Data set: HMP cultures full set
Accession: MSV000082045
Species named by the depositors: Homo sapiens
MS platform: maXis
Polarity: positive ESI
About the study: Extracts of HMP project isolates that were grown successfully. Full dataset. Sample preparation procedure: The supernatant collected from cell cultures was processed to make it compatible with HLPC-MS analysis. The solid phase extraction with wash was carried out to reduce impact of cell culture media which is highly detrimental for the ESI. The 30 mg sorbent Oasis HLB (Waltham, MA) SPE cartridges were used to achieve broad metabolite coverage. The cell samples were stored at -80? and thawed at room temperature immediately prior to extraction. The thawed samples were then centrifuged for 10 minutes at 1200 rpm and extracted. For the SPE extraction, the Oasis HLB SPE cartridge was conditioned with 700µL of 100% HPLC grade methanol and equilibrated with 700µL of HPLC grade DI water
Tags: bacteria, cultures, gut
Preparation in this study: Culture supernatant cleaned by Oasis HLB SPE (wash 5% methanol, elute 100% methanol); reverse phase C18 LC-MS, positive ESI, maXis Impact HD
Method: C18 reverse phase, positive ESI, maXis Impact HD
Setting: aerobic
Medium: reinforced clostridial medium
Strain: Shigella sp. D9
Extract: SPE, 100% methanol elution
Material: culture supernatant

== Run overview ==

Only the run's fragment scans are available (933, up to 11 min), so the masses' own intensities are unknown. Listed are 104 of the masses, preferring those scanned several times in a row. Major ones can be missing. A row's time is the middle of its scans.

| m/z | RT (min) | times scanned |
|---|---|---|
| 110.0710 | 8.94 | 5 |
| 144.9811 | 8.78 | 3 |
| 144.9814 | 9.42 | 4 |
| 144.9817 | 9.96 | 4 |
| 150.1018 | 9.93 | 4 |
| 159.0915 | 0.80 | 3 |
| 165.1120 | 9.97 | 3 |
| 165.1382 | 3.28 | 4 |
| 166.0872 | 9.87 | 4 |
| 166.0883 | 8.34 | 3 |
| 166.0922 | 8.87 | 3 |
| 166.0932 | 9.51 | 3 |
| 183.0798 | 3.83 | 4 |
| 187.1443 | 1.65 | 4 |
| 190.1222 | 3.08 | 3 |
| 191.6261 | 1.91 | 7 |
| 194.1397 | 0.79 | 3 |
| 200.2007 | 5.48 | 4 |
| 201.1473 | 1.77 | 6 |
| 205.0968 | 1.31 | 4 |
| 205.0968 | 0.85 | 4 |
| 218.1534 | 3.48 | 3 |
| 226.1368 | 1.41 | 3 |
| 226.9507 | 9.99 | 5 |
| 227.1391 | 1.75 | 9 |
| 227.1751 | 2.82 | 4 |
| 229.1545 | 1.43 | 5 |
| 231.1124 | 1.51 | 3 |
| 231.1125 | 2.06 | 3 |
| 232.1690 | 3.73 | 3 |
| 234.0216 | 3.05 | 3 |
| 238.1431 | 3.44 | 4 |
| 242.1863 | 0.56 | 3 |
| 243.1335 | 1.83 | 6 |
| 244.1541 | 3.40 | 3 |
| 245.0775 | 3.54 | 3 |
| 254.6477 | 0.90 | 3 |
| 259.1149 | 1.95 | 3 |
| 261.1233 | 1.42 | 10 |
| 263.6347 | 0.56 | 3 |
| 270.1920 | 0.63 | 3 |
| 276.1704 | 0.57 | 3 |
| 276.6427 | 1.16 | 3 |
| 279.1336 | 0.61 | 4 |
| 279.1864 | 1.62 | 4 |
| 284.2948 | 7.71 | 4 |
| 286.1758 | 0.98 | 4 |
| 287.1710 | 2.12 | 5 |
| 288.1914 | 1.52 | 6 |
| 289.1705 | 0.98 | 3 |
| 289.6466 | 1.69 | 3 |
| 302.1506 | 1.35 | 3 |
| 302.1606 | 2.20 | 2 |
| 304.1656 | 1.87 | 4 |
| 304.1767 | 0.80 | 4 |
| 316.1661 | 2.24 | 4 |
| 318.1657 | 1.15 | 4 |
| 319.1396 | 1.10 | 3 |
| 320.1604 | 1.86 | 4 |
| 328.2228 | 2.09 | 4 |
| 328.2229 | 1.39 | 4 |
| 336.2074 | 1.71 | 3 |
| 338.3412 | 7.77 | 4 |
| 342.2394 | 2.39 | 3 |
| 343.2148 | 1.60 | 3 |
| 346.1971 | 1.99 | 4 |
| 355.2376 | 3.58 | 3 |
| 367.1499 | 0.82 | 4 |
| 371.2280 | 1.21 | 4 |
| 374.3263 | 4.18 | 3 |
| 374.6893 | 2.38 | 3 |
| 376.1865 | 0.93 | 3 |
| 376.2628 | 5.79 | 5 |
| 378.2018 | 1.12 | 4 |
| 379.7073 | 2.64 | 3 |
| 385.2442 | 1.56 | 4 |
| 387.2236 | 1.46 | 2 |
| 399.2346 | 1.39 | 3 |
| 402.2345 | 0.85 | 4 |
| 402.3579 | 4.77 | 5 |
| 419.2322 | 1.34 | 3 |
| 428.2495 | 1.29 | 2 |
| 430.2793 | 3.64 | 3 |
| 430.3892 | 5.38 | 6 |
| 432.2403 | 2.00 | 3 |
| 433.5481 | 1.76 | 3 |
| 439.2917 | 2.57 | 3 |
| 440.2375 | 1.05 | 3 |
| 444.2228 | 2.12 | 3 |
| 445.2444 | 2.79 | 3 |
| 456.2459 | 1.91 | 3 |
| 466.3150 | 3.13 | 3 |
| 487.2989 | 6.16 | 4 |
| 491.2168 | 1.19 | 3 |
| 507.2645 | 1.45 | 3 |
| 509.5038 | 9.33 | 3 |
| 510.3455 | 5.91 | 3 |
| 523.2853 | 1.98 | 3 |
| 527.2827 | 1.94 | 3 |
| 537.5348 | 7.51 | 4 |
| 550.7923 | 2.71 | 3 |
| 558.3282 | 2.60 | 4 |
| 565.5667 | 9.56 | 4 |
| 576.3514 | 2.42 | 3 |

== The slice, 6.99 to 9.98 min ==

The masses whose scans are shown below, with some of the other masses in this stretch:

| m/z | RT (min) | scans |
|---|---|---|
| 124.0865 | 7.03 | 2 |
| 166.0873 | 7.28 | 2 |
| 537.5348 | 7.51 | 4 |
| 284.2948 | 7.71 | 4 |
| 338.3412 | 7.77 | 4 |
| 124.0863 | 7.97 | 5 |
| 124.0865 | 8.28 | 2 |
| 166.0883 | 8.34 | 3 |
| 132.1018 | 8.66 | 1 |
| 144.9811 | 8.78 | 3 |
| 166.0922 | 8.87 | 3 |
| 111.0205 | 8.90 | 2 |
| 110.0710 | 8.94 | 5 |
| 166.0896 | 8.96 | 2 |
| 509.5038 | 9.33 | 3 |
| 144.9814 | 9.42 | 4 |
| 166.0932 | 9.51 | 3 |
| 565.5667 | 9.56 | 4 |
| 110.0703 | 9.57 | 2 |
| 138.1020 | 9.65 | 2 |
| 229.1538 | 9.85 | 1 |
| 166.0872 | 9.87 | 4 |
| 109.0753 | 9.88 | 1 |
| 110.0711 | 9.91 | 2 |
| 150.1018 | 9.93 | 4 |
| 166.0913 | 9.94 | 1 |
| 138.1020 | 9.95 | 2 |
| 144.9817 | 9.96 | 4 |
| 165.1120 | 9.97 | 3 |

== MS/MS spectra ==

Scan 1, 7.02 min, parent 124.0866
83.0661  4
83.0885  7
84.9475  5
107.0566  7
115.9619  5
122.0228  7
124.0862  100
Best ion formula, uncertain: C6H10N3+.

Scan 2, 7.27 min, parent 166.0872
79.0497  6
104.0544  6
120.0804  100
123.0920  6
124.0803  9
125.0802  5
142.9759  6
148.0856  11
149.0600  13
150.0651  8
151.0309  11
[M+H]+ of C9H11NO2; best candidate, uncertain: Phenylalanine, NC(Cc1ccccc1)C(=O)O. (p = 0.52).
Possible structures for C9H11NO2 [M+H]+ (probability): 52% Phenylalanine, NC(Cc1ccccc1)C(=O)O; 48% other
Peak assignments: 149.0600 C9H9O2+ (NH3 lost)

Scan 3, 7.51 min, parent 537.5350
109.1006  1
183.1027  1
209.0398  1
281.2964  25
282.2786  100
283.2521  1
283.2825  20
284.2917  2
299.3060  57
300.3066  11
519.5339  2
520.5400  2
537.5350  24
[M+H]+ of C34H68N2O2; a weak lead is N-[2-(hexadecanoylamino)ethyl]hexadecanamide, CCCCCCCCCCCCCCCC(=O)NCCNC(=O)CCCCCCCCCCCCCCC or something close to it. (p = 0.68). Class: Fatty Acyls.
Peak assignments: 282.2786 C18H36NO+; 299.3060 C18H39N2O+; 537.5350 C34H69N2O2+ precursor

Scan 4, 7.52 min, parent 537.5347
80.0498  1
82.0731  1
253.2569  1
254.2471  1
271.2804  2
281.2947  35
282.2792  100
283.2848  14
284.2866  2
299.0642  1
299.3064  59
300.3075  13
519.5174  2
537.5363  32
[M+H]+ of C34H68N2O2; a weak lead is N-[2-(hexadecanoylamino)ethyl]hexadecanamide, CCCCCCCCCCCCCCCC(=O)NCCNC(=O)CCCCCCCCCCCCCCC or something close to it. (p = 0.68). Class: Fatty Acyls.
Peak assignments: 281.2947 C18H37N2+; 282.2792 C18H36NO+; 299.3064 C18H39N2O+; 537.5363 C34H69N2O2+ precursor

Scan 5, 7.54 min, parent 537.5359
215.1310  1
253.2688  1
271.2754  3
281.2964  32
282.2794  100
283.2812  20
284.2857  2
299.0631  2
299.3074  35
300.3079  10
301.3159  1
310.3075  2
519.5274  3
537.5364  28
[M+H]+ of C34H68N2O2; a weak lead is N-[2-(hexadecanoylamino)ethyl]hexadecanamide, CCCCCCCCCCCCCCCC(=O)NCCNC(=O)CCCCCCCCCCCCCCC or something close to it. (p = 0.63). Class: Fatty Acyls. This scan alone may not settle the call.
Peak assignments: 282.2794 C18H36NO+; 537.5364 C34H69N2O2+ precursor

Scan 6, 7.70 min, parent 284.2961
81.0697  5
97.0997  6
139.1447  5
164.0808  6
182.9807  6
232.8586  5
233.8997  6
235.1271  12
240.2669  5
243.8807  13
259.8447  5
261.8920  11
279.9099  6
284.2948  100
Best ion formula, uncertain: C18H38NO+.

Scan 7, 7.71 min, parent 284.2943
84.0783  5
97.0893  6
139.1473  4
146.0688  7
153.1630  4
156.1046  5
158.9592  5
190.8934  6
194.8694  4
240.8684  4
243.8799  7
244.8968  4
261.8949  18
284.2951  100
The ion is C18H38NO+.

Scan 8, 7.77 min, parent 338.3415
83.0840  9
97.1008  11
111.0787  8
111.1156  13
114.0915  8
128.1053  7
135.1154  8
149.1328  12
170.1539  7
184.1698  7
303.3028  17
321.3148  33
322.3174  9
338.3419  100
Lipid FA 22:1 amide (C22H43NO, [M+H]+), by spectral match. (fatty acid amide).
Peak assignments: 83.0840 C6H11+; 97.1008 C7H13+; 111.0787 C7H11O+; 111.1156 C8H15+; 114.0915 C6H12NO+; 128.1053 C7H14NO+; 135.1154 C10H15+; 149.1328 C11H17+; 170.1539 C10H20NO+; 184.1698 C11H22NO+; 303.3028 C22H39+ (H2O + NH3 lost); 321.3148 C22H41O+ (NH3 lost); 338.3419 C22H44NO+ precursor

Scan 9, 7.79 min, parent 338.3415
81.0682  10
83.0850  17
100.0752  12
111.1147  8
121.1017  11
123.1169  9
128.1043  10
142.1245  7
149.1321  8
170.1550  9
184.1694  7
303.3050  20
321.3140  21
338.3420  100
C22H44NO+; most likely C22H43NO as [M+H]+. No structure assigned. (p = 0.95). Class: Fatty Acyls.
Peak assignments: 81.0682 C6H9+; 83.0850 C6H11+; 100.0752 C5H10NO+; 121.1017 C9H13+; 123.1169 C9H15+; 149.1321 C11H17+; 184.1694 C11H22NO+; 303.3050 C22H39+ (H2O + NH3 lost); 321.3140 C22H41O+ (NH3 lost); 338.3420 C22H44NO+ precursor

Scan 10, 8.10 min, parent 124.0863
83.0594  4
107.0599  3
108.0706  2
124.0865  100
The ion is C6H10N3+. (p = 1.00).
Peak assignments: 83.0594 C4H7N2+ (C2H3N lost); 107.0599 C6H7N2+ (NH3 lost); 124.0865 C6H10N3+ precursor

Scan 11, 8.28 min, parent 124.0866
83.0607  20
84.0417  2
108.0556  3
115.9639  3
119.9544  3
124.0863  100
The ion is C6H10N3+. (p = 0.99).
Peak assignments: 83.0607 C4H7N2+ (C2H3N lost); 108.0556 C5H6N3+ (CH4 lost); 124.0863 C6H10N3+ precursor

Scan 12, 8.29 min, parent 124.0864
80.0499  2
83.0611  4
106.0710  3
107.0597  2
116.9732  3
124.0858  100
The ion is C6H10N3+. (p = 1.00).
Peak assignments: 80.0499 C5H6N+ (CH4N2 lost); 83.0611 C4H7N2+ (C2H3N lost); 107.0597 C6H7N2+ (NH3 lost); 124.0858 C6H10N3+ precursor

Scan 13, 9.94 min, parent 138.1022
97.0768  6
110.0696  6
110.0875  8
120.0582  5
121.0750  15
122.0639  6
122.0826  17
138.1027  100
The ion is C7H12N3+. (p = 1.00).
Peak assignments: 97.0768 C5H9N2+ (C2H3N lost); 110.0696 C5H8N3+ (C2H4 lost); 121.0750 C7H9N2+ (NH3 lost); 122.0826 C7H10N2+•; 138.1027 C7H12N3+ precursor

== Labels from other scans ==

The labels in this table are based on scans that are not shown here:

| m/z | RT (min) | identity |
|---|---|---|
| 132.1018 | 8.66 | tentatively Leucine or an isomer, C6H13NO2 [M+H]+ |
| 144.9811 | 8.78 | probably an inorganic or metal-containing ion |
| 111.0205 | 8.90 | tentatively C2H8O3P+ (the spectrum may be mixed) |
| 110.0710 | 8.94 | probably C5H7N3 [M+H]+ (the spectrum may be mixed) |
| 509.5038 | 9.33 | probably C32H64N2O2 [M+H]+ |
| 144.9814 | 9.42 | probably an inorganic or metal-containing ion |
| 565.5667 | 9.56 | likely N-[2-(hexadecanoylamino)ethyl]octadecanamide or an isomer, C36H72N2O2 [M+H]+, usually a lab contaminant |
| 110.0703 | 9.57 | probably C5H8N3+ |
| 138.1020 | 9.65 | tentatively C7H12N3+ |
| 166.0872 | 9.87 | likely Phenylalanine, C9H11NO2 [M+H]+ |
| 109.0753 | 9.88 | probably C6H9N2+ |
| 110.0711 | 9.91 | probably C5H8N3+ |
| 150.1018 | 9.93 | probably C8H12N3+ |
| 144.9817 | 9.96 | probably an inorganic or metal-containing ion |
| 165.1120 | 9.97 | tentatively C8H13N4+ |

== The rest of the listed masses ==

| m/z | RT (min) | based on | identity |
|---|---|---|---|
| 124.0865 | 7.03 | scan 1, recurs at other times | tentatively C6H10N3+ (perhaps background, or a peak's tail) |
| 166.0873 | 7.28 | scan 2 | tentatively Phenylalanine, C9H11NO2 [M+H]+ |
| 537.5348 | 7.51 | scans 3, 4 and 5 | tentatively N-[2-(hexadecanoylamino)ethyl]hexadecanamide or an isomer, C34H68N2O2 [M+H]+, usually a lab contaminant |
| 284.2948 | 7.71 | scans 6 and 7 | tentatively C18H38NO+ |
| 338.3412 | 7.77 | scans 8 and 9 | putatively FA 22:1 amide, C22H43NO [M+H]+, usually a lab contaminant |
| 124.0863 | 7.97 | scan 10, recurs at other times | C6H10N3+ (perhaps background, or a peak's tail) |
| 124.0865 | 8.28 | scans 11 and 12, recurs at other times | C6H10N3+ (perhaps background, or a peak's tail) |
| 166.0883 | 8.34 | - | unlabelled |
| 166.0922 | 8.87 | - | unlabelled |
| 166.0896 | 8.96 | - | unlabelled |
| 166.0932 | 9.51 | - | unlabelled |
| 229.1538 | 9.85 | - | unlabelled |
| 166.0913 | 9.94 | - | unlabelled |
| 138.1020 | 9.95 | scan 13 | C7H12N3+ |